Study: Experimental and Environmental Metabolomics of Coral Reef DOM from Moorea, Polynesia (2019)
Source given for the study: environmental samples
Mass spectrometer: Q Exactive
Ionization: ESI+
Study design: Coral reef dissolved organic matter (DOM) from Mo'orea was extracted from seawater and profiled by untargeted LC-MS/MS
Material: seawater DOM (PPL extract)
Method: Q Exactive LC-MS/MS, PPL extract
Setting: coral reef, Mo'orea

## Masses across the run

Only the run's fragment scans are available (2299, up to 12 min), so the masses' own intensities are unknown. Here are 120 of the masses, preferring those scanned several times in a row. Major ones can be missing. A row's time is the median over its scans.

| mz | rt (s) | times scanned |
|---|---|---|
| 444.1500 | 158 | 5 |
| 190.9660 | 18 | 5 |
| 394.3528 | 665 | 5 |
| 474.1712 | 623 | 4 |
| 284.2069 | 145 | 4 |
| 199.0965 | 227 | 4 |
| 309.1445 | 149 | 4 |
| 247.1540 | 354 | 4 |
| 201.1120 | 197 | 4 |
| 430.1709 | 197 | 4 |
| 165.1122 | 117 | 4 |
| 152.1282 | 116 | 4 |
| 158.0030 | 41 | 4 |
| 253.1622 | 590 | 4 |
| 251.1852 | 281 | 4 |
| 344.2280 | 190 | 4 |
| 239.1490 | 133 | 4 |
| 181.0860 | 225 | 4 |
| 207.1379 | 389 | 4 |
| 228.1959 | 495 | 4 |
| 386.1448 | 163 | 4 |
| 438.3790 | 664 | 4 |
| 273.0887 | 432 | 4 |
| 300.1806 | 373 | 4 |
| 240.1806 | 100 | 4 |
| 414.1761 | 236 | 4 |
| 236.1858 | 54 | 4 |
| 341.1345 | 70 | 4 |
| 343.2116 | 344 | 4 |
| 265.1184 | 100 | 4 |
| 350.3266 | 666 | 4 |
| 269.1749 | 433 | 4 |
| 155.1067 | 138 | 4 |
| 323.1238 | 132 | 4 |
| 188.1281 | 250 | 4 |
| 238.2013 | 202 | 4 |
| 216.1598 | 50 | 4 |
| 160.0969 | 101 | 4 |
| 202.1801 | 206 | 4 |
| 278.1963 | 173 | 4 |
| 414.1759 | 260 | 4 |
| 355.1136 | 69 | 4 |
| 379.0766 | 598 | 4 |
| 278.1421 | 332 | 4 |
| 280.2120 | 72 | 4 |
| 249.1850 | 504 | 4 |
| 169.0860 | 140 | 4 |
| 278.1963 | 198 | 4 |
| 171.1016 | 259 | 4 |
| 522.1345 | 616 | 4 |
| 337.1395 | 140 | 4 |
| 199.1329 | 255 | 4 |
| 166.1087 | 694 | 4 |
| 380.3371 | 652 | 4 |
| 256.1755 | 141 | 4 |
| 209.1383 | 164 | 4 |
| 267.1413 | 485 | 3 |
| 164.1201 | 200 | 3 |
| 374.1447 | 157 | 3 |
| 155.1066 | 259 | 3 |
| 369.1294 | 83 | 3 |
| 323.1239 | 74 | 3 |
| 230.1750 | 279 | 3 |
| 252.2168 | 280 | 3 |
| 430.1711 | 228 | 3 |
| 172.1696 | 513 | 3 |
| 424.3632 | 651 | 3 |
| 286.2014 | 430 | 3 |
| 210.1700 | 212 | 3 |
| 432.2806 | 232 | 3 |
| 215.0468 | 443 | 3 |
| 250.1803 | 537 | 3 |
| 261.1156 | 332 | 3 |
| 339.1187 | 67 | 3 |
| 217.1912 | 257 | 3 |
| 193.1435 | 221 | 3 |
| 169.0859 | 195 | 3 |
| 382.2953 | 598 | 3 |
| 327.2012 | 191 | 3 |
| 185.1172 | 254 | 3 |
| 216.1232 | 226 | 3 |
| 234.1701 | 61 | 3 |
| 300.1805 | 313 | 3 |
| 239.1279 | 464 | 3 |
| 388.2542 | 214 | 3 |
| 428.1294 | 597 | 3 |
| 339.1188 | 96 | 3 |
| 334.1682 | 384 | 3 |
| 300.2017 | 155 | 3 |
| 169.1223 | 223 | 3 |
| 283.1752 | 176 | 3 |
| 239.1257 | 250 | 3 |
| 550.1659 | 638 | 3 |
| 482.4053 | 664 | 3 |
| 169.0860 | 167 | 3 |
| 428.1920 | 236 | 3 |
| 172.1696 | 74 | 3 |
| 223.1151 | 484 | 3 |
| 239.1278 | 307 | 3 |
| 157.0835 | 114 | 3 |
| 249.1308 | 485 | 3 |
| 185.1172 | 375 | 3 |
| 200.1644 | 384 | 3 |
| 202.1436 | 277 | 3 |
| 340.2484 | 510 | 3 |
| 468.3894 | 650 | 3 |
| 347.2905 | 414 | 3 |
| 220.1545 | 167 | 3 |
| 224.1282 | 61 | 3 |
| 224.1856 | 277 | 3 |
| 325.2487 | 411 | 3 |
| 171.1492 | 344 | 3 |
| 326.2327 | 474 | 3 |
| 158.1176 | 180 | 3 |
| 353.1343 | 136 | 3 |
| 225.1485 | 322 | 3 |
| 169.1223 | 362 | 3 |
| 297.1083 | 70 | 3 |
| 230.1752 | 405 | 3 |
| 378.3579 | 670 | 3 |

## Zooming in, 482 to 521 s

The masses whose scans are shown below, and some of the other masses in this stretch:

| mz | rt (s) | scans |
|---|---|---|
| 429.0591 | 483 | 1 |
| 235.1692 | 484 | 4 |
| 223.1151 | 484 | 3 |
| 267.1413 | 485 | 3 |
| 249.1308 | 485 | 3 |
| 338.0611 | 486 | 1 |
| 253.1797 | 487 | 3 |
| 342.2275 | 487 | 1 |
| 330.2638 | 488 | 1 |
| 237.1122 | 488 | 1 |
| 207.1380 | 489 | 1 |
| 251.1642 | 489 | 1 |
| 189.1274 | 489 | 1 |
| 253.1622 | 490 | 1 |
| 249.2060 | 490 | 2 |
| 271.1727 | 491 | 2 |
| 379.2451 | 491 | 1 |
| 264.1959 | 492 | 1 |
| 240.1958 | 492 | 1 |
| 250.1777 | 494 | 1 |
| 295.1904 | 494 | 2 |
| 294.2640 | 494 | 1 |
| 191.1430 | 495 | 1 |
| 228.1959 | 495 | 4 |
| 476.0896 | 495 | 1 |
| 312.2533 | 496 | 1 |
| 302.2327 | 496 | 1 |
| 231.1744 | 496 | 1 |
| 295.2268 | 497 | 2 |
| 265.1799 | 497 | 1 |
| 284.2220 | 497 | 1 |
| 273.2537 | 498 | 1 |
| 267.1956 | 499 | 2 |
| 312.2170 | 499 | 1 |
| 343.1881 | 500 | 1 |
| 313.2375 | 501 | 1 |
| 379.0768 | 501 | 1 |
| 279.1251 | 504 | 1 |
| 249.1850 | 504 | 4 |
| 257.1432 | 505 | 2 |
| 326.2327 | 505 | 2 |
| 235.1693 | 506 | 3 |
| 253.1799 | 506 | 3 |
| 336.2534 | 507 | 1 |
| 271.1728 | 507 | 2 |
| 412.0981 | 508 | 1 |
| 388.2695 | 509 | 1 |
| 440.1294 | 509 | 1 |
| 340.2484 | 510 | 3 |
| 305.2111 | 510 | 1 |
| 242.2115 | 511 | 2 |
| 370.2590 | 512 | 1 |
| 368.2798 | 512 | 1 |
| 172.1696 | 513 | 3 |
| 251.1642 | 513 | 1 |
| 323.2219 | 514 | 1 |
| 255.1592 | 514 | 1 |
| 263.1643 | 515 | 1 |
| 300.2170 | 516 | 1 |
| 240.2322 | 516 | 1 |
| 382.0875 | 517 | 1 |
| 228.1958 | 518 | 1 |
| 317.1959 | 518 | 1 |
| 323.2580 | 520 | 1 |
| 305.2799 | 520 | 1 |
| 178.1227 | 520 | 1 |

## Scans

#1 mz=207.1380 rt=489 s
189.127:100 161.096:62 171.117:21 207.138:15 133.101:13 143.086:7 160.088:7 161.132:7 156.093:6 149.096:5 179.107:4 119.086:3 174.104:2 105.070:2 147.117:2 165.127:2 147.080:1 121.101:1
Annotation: Ion formula C13H19O2+; adduct and structure open. Estimated probability 1.00.
Peak assignments:
  143.086 C11H11+
  149.096 C10H13O+ loss of C3H6O
  161.096 C11H13O+ loss of C2H6O
  161.132 C12H17+ loss of CH2O2
  171.117 C13H15+ loss of 2 H2O
  189.127 C13H17O+ loss of H2O
  207.138 C13H19O2+ (precursor)

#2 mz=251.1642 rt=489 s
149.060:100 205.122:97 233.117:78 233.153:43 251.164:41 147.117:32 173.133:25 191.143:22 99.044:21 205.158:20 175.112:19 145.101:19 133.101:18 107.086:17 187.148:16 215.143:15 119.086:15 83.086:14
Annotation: C15H23O3+; most likely C15H22O3 as [M+H]+. No structure assigned. Estimated probability 0.94.
Peak assignments:
  83.086 C6H11+ loss of C9H12O3
  99.044 C5H7O2+ loss of C10H16O
  107.086 C8H11+ loss of C7H12O3
  119.086 C9H11+ loss of C6H12O3
  145.101 C11H13+ loss of C4H10O3
  147.117 C11H15+ loss of C4H8O3
  149.060 C9H9O2+ loss of C6H14O
  173.133 C13H17+ loss of C2H6O3
  175.112 C12H15O+ loss of C3H8O2
  187.148 C14H19+ loss of CH2O2 + H2O
  191.143 C13H19O+ loss of C2H4O2
  205.122 C13H17O2+ loss of C2H6O
  205.158 C14H21O+ loss of CH2O2
  215.143 C15H19O+ loss of 2 H2O
  233.153 C15H21O2+ loss of H2O
  251.164 C15H23O3+ (precursor)

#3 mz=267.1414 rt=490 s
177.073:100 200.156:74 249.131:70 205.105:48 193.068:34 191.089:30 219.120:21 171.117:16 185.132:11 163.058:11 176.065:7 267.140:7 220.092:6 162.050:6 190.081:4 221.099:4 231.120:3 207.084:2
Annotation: Ion formula C15H23O2S+; adduct and structure open. Estimated probability 0.97.
Peak assignments:
  163.058 C10H11S+ loss of C5H12O2
  171.117 C13H15+
  177.073 C11H13S+ loss of C4H10O2
  185.132 C14H17+
  191.089 C12H15S+ loss of C3H8O2
  193.068 C11H13OS+ loss of C4H10O
  200.156 C15H20+•
  205.105 C13H17S+ loss of C2H6O2
  219.120 C14H19S+ loss of CH4O2
  249.131 C15H21OS+ loss of H2O
  267.140 C15H23O2S+ (precursor)

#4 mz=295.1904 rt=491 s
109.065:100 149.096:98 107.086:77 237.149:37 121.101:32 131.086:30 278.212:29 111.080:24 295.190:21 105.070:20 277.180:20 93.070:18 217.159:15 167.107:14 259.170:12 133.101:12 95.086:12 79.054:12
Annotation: Ion formula C17H27O4+; adduct and structure open. Estimated probability 1.00.
Peak assignments:
  79.054 C6H7+
  93.070 C7H9+
  95.086 C7H11+
  105.070 C8H9+ loss of C9H18O4
  107.086 C8H11+ loss of C9H16O4
  109.065 C7H9O+ loss of C10H18O3
  111.080 C7H11O+ loss of C10H16O3
  131.086 C10H11+ loss of C7H16O4
  149.096 C10H13O+ loss of C7H14O3
  167.107 C10H15O2+ loss of C7H12O2
  217.159 C15H21O+ loss of C2H6O3
  237.149 C14H21O3+ loss of C3H6O
  259.170 C17H23O2+ loss of 2 H2O
  277.180 C17H25O3+ loss of H2O
  295.190 C17H27O4+ (precursor)

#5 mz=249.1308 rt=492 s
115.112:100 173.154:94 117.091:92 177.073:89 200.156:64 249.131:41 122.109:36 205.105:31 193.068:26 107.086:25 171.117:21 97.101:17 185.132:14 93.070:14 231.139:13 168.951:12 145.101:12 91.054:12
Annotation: Ion formula C15H21OS+; adduct and structure open. Another ion of the same compound would help confirm this. Estimated probability 0.93.
Peak assignments:
  91.054 C7H7+ loss of C8H14OS
  93.070 C7H9+ loss of C8H12OS
  97.101 C7H13+ loss of C8H8OS
  107.086 C8H11+ loss of C7H10OS
  115.112 C7H15O+ loss of C8H6S
  145.101 C11H13+ loss of C4H8OS
  171.117 C13H15+ loss of C2H6OS
  177.073 C11H13S+ loss of C4H8O
  185.132 C14H17+ loss of CH4OS
  193.068 C11H13OS+ loss of C4H8
  200.156 C15H20+•
  205.105 C13H17S+ loss of C2H4O
  249.131 C15H21OS+ (precursor)

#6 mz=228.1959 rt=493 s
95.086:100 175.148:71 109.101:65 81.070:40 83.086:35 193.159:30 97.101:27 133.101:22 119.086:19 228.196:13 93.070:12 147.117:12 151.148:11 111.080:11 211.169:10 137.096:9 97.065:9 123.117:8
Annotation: Ion formula C13H26NO2+; adduct and structure open. Estimated probability 1.00. Likely class: Fatty Acyls.
Peak assignments:
  81.070 C6H9+ loss of C7H17NO2
  83.086 C6H11+ loss of C7H15NO2
  93.070 C7H9+
  95.086 C7H11+ loss of C6H15NO2
  97.065 C6H9O+ loss of C7H17NO
  97.101 C7H13+ loss of C6H13NO2
  109.101 C8H13+ loss of C5H13NO2
  111.080 C7H11O+ loss of C6H15NO
  119.086 C9H11+
  123.117 C9H15+ loss of C4H11NO2
  147.117 C11H15+
  151.148 C11H19+ loss of C2H7NO2
  175.148 C13H19+ loss of 2 H2O + NH3
  193.159 C13H21O+ loss of H2O + NH3
  211.169 C13H23O2+ loss of NH3
  228.196 C13H26NO2+ (precursor)

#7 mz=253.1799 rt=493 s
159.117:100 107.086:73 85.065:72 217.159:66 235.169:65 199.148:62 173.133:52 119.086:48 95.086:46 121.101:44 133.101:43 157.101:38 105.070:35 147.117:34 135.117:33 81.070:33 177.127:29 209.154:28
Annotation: Ion formula C15H25O3+; adduct and structure open. Estimated probability 1.00.
Peak assignments:
  81.070 C6H9+ loss of C9H16O3
  85.065 C5H9O+ loss of C10H16O2
  95.086 C7H11+ loss of C8H14O3
  105.070 C8H9+ loss of C7H16O3
  107.086 C8H11+ loss of C7H14O3
  119.086 C9H11+ loss of C6H14O3
  135.117 C10H15+ loss of C5H10O3
  147.117 C11H15+ loss of C4H10O3
  157.101 C12H13+
  159.117 C12H15+
  173.133 C13H17+
  177.127 C12H17O+ loss of C3H8O2
  199.148 C15H19+ loss of 3 H2O
  209.154 C13H21O2+ loss of C2H4O
  217.159 C15H21O+ loss of 2 H2O
  235.169 C15H23O2+ loss of H2O

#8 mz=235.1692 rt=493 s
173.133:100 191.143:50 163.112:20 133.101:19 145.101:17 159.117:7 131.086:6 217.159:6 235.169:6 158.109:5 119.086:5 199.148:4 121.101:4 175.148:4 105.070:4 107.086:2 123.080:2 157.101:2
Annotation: Ion formula C15H23O2+; adduct and structure open. Estimated probability 1.00.
Peak assignments:
  119.086 C9H11+ loss of C6H12O2
  131.086 C10H11+ loss of C5H12O2
  145.101 C11H13+ loss of C4H10O2
  159.117 C12H15+ loss of C3H8O2
  163.112 C11H15O+ loss of C4H8O
  173.133 C13H17+ loss of C2H6O2
  191.143 C13H19O+ loss of C2H4O
  199.148 C15H19+ loss of 2 H2O
  217.159 C15H21O+ loss of H2O
  235.169 C15H23O2+ (precursor)

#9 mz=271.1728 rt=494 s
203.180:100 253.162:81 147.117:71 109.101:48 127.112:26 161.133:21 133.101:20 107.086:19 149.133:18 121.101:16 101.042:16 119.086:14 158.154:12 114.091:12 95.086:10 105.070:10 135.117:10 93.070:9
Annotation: Ion formula C15H27O2S+; adduct and structure open. Estimated probability 0.91.
Peak assignments:
  93.070 C7H9+ loss of C8H18O2S
  95.086 C7H11+ loss of C8H16O2S
  101.042 C5H9S+ loss of C10H18O2
  105.070 C8H9+
  107.086 C8H11+ loss of C7H16O2S
  109.101 C8H13+ loss of C7H14O2S
  119.086 C9H11+
  127.112 C8H15O+ loss of C7H12OS
  135.117 C10H15+ loss of C5H12O2S
  147.117 C11H15+
  149.133 C11H17+ loss of C4H10O2S
  161.133 C12H17+
  203.180 C15H23+
  253.162 C15H25OS+ loss of H2O

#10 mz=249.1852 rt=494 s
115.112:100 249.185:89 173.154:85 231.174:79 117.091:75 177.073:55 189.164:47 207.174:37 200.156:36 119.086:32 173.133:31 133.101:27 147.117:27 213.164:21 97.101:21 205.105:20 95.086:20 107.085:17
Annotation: Ion formula C16H25O2+; adduct and structure open. Estimated probability 0.98.
Peak assignments:
  95.086 C7H11+ loss of C9H14O2
  97.101 C7H13+ loss of C9H12O2
  107.085 C8H11+ loss of C8H14O2
  115.112 C7H15O+ loss of C9H10O
  117.091 C6H13O2+ loss of C10H12
  119.086 C9H11+ loss of C7H14O2
  147.117 C11H15+ loss of C5H10O2
  173.133 C13H17+ loss of C3H8O2
  173.154 C10H21O2+ loss of C6H4
  189.164 C14H21+ loss of C2H4O2
  200.156 C15H20+•
  207.174 C14H23O+ loss of C2H2O
  213.164 C16H21+ loss of 2 H2O
  231.174 C16H23O+ loss of H2O
  249.185 C16H25O2+ (precursor)

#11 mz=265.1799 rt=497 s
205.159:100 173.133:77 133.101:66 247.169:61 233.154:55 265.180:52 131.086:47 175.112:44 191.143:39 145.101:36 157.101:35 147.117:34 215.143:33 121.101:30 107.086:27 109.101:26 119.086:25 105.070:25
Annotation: Ion formula C16H25O3+; adduct and structure open. Estimated probability 1.00.
Peak assignments:
  105.070 C8H9+ loss of C8H16O3
  107.086 C8H11+ loss of C8H14O3
  109.101 C8H13+ loss of C8H12O3
  119.086 C9H11+ loss of C7H14O3
  131.086 C10H11+ loss of C6H14O3
  145.101 C11H13+ loss of C5H12O3
  147.117 C11H15+ loss of C5H10O3
  173.133 C13H17+ loss of C3H8O3
  175.112 C12H15O+ loss of C4H10O2
  191.143 C13H19O+ loss of C3H6O2
  205.159 C14H21O+ loss of C2H4O2
  215.143 C15H19O+
  233.154 C15H21O2+ loss of CH4O
  247.169 C16H23O2+ loss of H2O
  265.180 C16H25O3+ (precursor)

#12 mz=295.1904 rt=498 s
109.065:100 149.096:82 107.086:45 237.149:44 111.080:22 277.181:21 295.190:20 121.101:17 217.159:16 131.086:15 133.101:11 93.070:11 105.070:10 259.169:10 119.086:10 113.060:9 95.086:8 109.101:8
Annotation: C17H27O4+; most likely C17H26O4 as [M+H]+. No structure assigned. Estimated probability 0.72.
Peak assignments:
  93.070 C7H9+
  95.086 C7H11+
  105.070 C8H9+ loss of C9H18O4
  107.086 C8H11+ loss of C9H16O4
  109.065 C7H9O+ loss of C10H18O3
  109.101 C8H13+ loss of C9H14O4
  111.080 C7H11O+ loss of C10H16O3
  113.060 C6H9O2+ loss of C11H18O2
  119.086 C9H11+ loss of C8H16O4
  131.086 C10H11+ loss of C7H16O4
  149.096 C10H13O+ loss of C7H14O3
  217.159 C15H21O+ loss of C2H6O3
  237.149 C14H21O3+ loss of C3H6O
  259.169 C17H23O2+ loss of 2 H2O
  277.181 C17H25O3+ loss of H2O
  295.190 C17H27O4+ (precursor)

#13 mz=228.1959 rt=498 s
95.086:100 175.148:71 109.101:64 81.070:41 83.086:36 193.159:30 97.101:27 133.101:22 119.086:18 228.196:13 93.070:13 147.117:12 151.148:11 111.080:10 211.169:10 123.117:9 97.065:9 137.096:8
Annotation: Ion formula C13H26NO2+; adduct and structure open. Estimated probability 1.00. Likely class: Fatty Acyls.
Peak assignments:
  81.070 C6H9+ loss of C7H17NO2
  83.086 C6H11+ loss of C7H15NO2
  93.070 C7H9+
  95.086 C7H11+ loss of C6H15NO2
  97.065 C6H9O+ loss of C7H17NO
  97.101 C7H13+ loss of C6H13NO2
  109.101 C8H13+ loss of C5H13NO2
  111.080 C7H11O+ loss of C6H15NO
  119.086 C9H11+
  123.117 C9H15+ loss of C4H11NO2
  147.117 C11H15+
  151.148 C11H19+ loss of C2H7NO2
  175.148 C13H19+ loss of 2 H2O + NH3
  193.159 C13H21O+ loss of H2O + NH3
  211.169 C13H23O2+ loss of NH3
  228.196 C13H26NO2+ (precursor)

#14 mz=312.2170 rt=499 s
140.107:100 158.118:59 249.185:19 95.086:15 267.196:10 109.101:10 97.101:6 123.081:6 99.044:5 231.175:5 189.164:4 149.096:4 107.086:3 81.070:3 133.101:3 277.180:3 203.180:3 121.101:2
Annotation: Ion formula C17H30NO4+; adduct and structure open. Estimated probability 1.00.
Peak assignments:
  95.086 C7H11+
  97.101 C7H13+
  99.044 C5H7O2+
  109.101 C8H13+
  140.107 C8H14NO+ loss of C9H16O3
  158.118 C8H16NO2+ loss of C9H14O2
  189.164 C14H21+ loss of C3H9NO4
  231.175 C16H23O+
  249.185 C16H25O2+ loss of CH5NO2
  267.196 C16H27O3+ loss of CH3NO

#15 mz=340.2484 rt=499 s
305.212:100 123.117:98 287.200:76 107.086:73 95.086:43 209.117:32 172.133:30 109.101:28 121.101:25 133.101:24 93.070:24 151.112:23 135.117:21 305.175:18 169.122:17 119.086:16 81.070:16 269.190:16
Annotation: Ion formula C19H34NO4+; adduct and structure open. Estimated probability 1.00.
Peak assignments:
  81.070 C6H9+
  93.070 C7H9+
  95.086 C7H11+
  107.086 C8H11+
  109.101 C8H13+
  119.086 C9H11+
  123.117 C9H15+
  135.117 C10H15+
  151.112 C10H15O+ loss of C9H19NO3
  169.122 C10H17O2+ loss of C9H17NO2
  172.133 C9H18NO2+ loss of C10H16O2
  209.117 C12H17O3+ loss of C7H17NO
  269.190 C19H25O+
  287.200 C19H27O2+ loss of 2 H2O + NH3
  305.212 C19H29O3+ loss of H2O + NH3

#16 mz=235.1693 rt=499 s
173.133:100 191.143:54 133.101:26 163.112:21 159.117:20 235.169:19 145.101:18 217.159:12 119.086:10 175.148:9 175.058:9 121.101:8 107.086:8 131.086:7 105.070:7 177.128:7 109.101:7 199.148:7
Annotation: Ion formula C15H23O2+; adduct and structure open. Estimated probability 1.00.
Peak assignments:
  105.070 C8H9+ loss of C7H14O2
  107.086 C8H11+ loss of C7H12O2
  109.101 C8H13+ loss of C7H10O2
  119.086 C9H11+ loss of C6H12O2
  131.086 C10H11+ loss of C5H12O2
  145.101 C11H13+ loss of C4H10O2
  159.117 C12H15+ loss of C3H8O2
  163.112 C11H15O+ loss of C4H8O
  173.133 C13H17+ loss of C2H6O2
  175.148 C13H19+ loss of C2H4O2
  177.128 C12H17O+ loss of C3H6O
  191.143 C13H19O+ loss of C2H4O
  199.148 C15H19+ loss of 2 H2O
  217.159 C15H21O+ loss of H2O
  235.169 C15H23O2+ (precursor)

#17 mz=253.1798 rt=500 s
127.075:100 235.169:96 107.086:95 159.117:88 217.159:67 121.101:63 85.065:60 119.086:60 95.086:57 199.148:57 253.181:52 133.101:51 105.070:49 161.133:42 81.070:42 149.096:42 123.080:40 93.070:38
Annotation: Ion formula C15H25O3+; adduct and structure open. Estimated probability 1.00.
Peak assignments:
  81.070 C6H9+ loss of C9H16O3
  85.065 C5H9O+ loss of C10H16O2
  93.070 C7H9+ loss of C8H16O3
  95.086 C7H11+ loss of C8H14O3
  105.070 C8H9+ loss of C7H16O3
  107.086 C8H11+ loss of C7H14O3
  119.086 C9H11+ loss of C6H14O3
  127.075 C7H11O2+ loss of C8H14O
  149.096 C10H13O+ loss of C5H12O2
  159.117 C12H15+
  161.133 C12H17+ loss of C3H8O3
  199.148 C15H19+ loss of 3 H2O
  217.159 C15H21O+ loss of 2 H2O
  235.169 C15H23O2+ loss of H2O
  253.181 C15H25O3+ (precursor)

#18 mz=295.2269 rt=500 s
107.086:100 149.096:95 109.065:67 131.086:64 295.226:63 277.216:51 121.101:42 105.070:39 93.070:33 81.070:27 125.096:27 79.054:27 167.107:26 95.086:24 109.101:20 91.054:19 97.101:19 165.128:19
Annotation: Ion formula C18H31O3+; adduct and structure open. Estimated probability 1.00.
Peak assignments:
  79.054 C6H7+
  81.070 C6H9+
  91.054 C7H7+
  93.070 C7H9+
  95.086 C7H11+
  97.101 C7H13+ loss of C11H18O3
  105.070 C8H9+ loss of C10H22O3
  107.086 C8H11+ loss of C10H20O3
  109.065 C7H9O+ loss of C11H22O2
  109.101 C8H13+ loss of C10H18O3
  125.096 C8H13O+ loss of C10H18O2
  131.086 C10H11+
  149.096 C10H13O+ loss of C8H18O2
  165.128 C11H17O+ loss of C7H14O2
  167.107 C10H15O2+ loss of C8H16O
  277.216 C18H29O2+ loss of H2O
  295.226 C18H31O3+ (precursor)

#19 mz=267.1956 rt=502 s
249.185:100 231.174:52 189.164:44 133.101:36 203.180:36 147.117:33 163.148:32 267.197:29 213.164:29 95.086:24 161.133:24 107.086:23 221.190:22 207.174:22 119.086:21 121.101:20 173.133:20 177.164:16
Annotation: C16H27O3+; most likely C16H26O3 as [M+H]+. No structure assigned. Estimated probability 0.94.
Peak assignments:
  95.086 C7H11+ loss of C9H16O3
  107.086 C8H11+ loss of C8H16O3
  119.086 C9H11+ loss of C7H16O3
  147.117 C11H15+ loss of C5H12O3
  161.133 C12H17+ loss of C4H10O3
  163.148 C12H19+ loss of C4H8O3
  173.133 C13H17+
  177.164 C13H21+ loss of C3H6O3
  189.164 C14H21+ loss of C2H6O3
  203.180 C15H23+ loss of CH2O2 + H2O
  207.174 C14H23O+ loss of C2H4O2
  213.164 C16H21+ loss of 3 H2O
  221.190 C15H25O+ loss of CH2O2
  231.174 C16H23O+ loss of 2 H2O
  249.185 C16H25O2+ loss of H2O
  267.197 C16H27O3+ (precursor)

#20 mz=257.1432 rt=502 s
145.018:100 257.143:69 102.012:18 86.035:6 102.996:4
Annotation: C11H21N4OS+; most likely C11H20N4OS as [M+H]+. No structure assigned. Estimated probability 0.99.

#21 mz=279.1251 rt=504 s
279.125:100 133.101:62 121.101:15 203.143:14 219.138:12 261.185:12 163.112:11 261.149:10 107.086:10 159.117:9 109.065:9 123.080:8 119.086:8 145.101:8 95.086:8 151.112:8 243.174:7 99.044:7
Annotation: Elutes with scan 20, and the two masses fit one molecule, C11H20N4OS, as [M+H]+ there and [M+Na]+ here. That would make the ion C11H20N4NaOS+.
Peak assignments:
  95.086 C7H11+ loss of C4H9N4NaOS
  107.086 C8H11+ loss of C3H9N4NaOS
  109.065 C7H9O+ loss of C4H11N4NaS
  119.086 C9H11+ loss of C2H9N4NaOS
  279.125 C11H20N4NaOS+ (precursor)

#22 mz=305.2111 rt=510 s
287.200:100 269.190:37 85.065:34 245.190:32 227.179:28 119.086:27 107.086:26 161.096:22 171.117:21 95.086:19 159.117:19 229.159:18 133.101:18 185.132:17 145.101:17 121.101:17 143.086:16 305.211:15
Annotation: Ion formula C19H29O3+; adduct and structure open. Estimated probability 1.00.
Peak assignments:
  85.065 C5H9O+
  95.086 C7H11+
  107.086 C8H11+ loss of C11H18O3
  119.086 C9H11+ loss of C10H18O3
  143.086 C11H11+ loss of C8H18O3
  145.101 C11H13+ loss of C8H16O3
  159.117 C12H15+ loss of C7H14O3
  161.096 C11H13O+ loss of C8H16O2
  171.117 C13H15+ loss of C6H14O3
  185.132 C14H17+ loss of C5H12O3
  227.179 C17H23+ loss of C2H6O3
  229.159 C16H21O+ loss of C3H8O2
  245.190 C17H25O+ loss of C2H4O2
  269.190 C19H25O+ loss of 2 H2O
  287.200 C19H27O2+ loss of H2O
  305.211 C19H29O3+ (precursor)

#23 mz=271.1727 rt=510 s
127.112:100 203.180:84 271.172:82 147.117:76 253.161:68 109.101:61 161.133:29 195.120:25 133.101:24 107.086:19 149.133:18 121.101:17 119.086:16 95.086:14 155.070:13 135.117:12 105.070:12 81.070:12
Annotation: Formula only (level 4): ion C15H27O2S+; adduct uncertain.
Peak assignments:
  81.070 C6H9+ loss of C9H18O2S
  95.086 C7H11+ loss of C8H16O2S
  105.070 C8H9+
  107.086 C8H11+ loss of C7H16O2S
  109.101 C8H13+ loss of C7H14O2S
  119.086 C9H11+
  127.112 C8H15O+ loss of C7H12OS
  135.117 C10H15+ loss of C5H12O2S
  147.117 C11H15+
  149.133 C11H17+ loss of C4H10O2S
  161.133 C12H17+
  195.120 C12H19S+ loss of C3H8O2
  203.180 C15H23+
  253.161 C15H25OS+ loss of H2O
  271.172 C15H27O2S+ (precursor)

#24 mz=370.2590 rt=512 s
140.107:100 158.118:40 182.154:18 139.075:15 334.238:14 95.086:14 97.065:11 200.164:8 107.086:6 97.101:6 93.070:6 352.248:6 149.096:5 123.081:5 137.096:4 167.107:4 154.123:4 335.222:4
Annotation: C20H36NO5+; most likely C20H35NO5 as [M+H]+. No structure assigned. Estimated probability 0.71.
Peak assignments:
  93.070 C7H9+
  95.086 C7H11+
  97.065 C6H9O+
  97.101 C7H13+
  107.086 C8H11+
  137.096 C9H13O+
  139.075 C8H11O2+
  140.107 C8H14NO+
  149.096 C10H13O+
  154.123 C9H16NO+
  158.118 C8H16NO2+
  167.107 C10H15O2+
  182.154 C11H20NO+ loss of C9H16O4
  200.164 C11H22NO2+ loss of C9H14O3
  334.238 C20H32NO3+ loss of 2 H2O
  335.222 C20H31O4+ loss of H2O + NH3
  352.248 C20H34NO4+ loss of H2O

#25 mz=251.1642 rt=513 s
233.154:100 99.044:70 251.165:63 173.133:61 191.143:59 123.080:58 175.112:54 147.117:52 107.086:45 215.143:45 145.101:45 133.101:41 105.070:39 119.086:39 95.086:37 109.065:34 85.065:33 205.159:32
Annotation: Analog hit: parthenolide | C=C1C(=O)OC2C1CCC(C)=CCCC1(C)OC21 | [M+H]+ | delta +2.0157 | +H2. Ion C15H23O3+, neutral C15H22O3. The formula is firmer than the structure.
Peak assignments:
  95.086 C7H11+ loss of C8H12O3
  105.070 C8H9+ loss of C7H14O3
  107.086 C8H11+ loss of C7H12O3
  109.065 C7H9O+ loss of C8H14O2
  119.086 C9H11+ loss of C6H12O3
  145.101 C11H13+ loss of C4H10O3
  147.117 C11H15+ loss of C4H8O3
  173.133 C13H17+ loss of C2H6O3
  175.112 C12H15O+ loss of C3H8O2
  191.143 C13H19O+ loss of C2H4O2
  205.159 C14H21O+ loss of CH2O2
  215.143 C15H19O+ loss of 2 H2O
  233.154 C15H21O2+ loss of H2O
  251.165 C15H23O3+ (precursor)

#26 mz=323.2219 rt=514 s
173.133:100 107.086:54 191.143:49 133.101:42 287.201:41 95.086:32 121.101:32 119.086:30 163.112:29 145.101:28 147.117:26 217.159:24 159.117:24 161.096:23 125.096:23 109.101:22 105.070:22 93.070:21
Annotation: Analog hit: Walleminone | C=C1CC(O)C(O)C(C)C(=O)CC2C1CC2(C)C | [M+H-H2O]+ | delta +88.0524 | +C4H8O2. Ion formula C19H31O4+. The scaffold is a hypothesis.
Peak assignments:
  93.070 C7H9+
  95.086 C7H11+
  105.070 C8H9+
  107.086 C8H11+
  109.101 C8H13+
  119.086 C9H11+
  145.101 C11H13+ loss of C8H18O4
  147.117 C11H15+ loss of C8H16O4
  159.117 C12H15+ loss of C7H16O4
  161.096 C11H13O+ loss of C8H18O3
  163.112 C11H15O+ loss of C8H16O3
  173.133 C13H17+ loss of C6H14O4
  191.143 C13H19O+ loss of C6H12O3
  217.159 C15H21O+ loss of C4H10O3
  287.201 C19H27O2+ loss of 2 H2O

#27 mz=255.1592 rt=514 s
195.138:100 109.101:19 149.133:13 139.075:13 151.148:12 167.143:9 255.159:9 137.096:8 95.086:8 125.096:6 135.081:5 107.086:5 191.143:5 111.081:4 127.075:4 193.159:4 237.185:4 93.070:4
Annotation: Ion formula C14H23O4+; adduct and structure open. Estimated probability 0.99.
Peak assignments:
  95.086 C7H11+ loss of C7H12O4
  107.086 C8H11+ loss of C6H12O4
  109.101 C8H13+ loss of C6H10O4
  111.081 C7H11O+ loss of C7H12O3
  125.096 C8H13O+ loss of C6H10O3
  127.075 C7H11O2+ loss of C7H12O2
  135.081 C9H11O+ loss of C5H12O3
  137.096 C9H13O+ loss of C5H10O3
  139.075 C8H11O2+ loss of C6H12O2
  149.133 C11H17+ loss of C3H6O4
  151.148 C11H19+ loss of C3H4O4
  167.143 C11H19O+ loss of C3H4O3
  191.143 C13H19O+ loss of CH2O2 + H2O
  195.138 C12H19O2+ loss of C2H4O2
  255.159 C14H23O4+ (precursor)

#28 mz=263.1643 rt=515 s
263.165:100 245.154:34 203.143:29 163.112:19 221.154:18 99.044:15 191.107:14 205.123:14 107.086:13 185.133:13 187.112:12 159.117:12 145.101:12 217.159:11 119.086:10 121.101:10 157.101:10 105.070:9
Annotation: Ion formula C16H23O3+; adduct and structure open. Estimated probability 1.00.
Peak assignments:
  99.044 C5H7O2+ loss of C11H16O
  105.070 C8H9+ loss of C8H14O3
  107.086 C8H11+ loss of C8H12O3
  119.086 C9H11+ loss of C7H12O3
  145.101 C11H13+ loss of C5H10O3
  157.101 C12H13+ loss of C4H10O3
  159.117 C12H15+ loss of C4H8O3
  163.112 C11H15O+ loss of C5H8O2
  185.133 C14H17+ loss of C2H6O3
  187.112 C13H15O+ loss of C3H8O2
  191.107 C12H15O2+ loss of C4H8O
  203.143 C14H19O+ loss of C2H4O2
  205.123 C13H17O2+ loss of C3H6O
  217.159 C15H21O+ loss of CH2O2
  221.154 C14H21O2+ loss of C2H2O
  245.154 C16H21O2+ loss of H2O
  263.165 C16H23O3+ (precursor)

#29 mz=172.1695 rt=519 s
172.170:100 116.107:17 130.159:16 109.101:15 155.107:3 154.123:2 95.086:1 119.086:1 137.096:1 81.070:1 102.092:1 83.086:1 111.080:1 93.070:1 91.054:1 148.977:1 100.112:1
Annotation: C10H22NO+; most likely C10H21NO as [M+H]+. No structure assigned. Estimated probability 0.97.
Peak assignments:
  81.070 C6H9+
  83.086 C6H11+ loss of C4H11NO
  95.086 C7H11+
  102.092 C5H12NO+ loss of C5H10
  109.101 C8H13+
  116.107 C6H14NO+ loss of C4H8
  130.159 C8H20N+ loss of C2H2O
  172.170 C10H22NO+ (precursor)
Ranked candidates for C10H21NO [M+H]+:
  14% N,N-Dibutylacetamide, CCCCN(CCCC)C(C)=O
  86% other

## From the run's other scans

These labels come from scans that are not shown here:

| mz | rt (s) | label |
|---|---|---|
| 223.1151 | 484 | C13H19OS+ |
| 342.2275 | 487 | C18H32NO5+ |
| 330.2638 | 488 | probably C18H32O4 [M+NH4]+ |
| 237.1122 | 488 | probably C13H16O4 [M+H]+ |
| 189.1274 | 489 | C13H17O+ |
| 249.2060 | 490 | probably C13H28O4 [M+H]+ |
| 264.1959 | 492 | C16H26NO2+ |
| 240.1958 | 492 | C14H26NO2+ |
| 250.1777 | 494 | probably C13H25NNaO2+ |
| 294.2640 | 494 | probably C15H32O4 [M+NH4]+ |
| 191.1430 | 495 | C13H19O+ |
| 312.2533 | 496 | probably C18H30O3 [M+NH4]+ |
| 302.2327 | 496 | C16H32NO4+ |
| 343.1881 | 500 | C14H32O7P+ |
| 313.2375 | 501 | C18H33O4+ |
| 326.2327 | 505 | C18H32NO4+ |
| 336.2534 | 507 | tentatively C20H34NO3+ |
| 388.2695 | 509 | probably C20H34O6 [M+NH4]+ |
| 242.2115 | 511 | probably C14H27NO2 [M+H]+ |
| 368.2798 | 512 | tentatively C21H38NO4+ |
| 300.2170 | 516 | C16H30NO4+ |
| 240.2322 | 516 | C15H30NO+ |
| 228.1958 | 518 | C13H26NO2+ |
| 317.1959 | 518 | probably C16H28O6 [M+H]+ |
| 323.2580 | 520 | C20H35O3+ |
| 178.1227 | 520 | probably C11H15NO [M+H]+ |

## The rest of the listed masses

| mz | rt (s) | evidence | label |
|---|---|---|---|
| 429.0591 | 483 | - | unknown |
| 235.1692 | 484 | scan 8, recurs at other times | C15H23O2+ (perhaps background, or a peak's tail) |
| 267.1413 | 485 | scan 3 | C15H23O2S+ |
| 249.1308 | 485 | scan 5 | probably C15H21OS+ |
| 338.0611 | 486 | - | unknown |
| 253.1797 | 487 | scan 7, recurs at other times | C15H25O3+ (perhaps background, or a peak's tail) |
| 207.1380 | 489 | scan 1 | C13H19O2+ |
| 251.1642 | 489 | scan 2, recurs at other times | probably C15H22O3 [M+H]+ (perhaps background, or a peak's tail) |
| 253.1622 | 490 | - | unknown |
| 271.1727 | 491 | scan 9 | C15H27O2S+ |
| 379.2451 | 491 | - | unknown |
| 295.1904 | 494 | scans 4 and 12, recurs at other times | probably C17H26O4 [M+H]+ (perhaps background, or a peak's tail) |
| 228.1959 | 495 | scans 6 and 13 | C13H26NO2+ |
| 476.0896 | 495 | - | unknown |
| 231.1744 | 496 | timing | probably [M+H-2H2O]+ of the molecule that gives 267.1956 (C16H26O3) |
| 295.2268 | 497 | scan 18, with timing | probably [M+H]+ of the molecule that gives 312.2533 (C18H30O3) |
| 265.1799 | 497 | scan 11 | C16H25O3+ |
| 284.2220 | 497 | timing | probably [M+NH4]+ of the molecule that gives 267.1956 (C16H26O3) |
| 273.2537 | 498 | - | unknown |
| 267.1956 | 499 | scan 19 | probably C16H26O3 [M+H]+ |
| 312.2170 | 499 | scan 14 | C17H30NO4+ |
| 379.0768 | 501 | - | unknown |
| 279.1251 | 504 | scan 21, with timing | probably [M+Na]+ of the molecule that gives 257.1432 (C11H20N4OS) |
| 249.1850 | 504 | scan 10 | C16H25O2+ |
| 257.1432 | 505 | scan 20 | probably C11H20N4OS [M+H]+ |
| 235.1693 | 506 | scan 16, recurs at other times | C15H23O2+ (perhaps background, or a peak's tail) |
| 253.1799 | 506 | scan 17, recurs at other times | C15H25O3+ (perhaps background, or a peak's tail) |
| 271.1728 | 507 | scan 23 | C15H27O2S+ |
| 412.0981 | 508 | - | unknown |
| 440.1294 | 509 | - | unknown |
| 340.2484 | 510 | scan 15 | C19H34NO4+ |
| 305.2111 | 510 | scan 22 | C19H29O3+ |
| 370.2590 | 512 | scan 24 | probably C20H35NO5 [M+H]+ |
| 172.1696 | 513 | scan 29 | probably C10H21NO [M+H]+ |
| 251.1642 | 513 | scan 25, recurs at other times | probably C15H22O3 [M+H]+ (perhaps background, or a peak's tail) |
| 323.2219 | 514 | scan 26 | C19H31O4+ |
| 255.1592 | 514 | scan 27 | C14H23O4+ |
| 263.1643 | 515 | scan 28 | C16H23O3+ |
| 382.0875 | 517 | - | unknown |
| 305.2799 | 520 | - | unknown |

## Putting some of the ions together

- At 496 s, 2 masses probably come from one molecule, C18H30O3: 312.2533 [M+NH4]+ and 295.2268 [M+H]+.
- At 499 s, 3 masses probably come from one molecule, C16H26O3: 267.1956 [M+H]+, 284.2220 [M+NH4]+ and 231.1744 [M+H-2H2O]+.
- At 505 s, 2 masses probably come from one molecule, C11H20N4OS: 257.1432 [M+H]+ and 279.1251 [M+Na]+.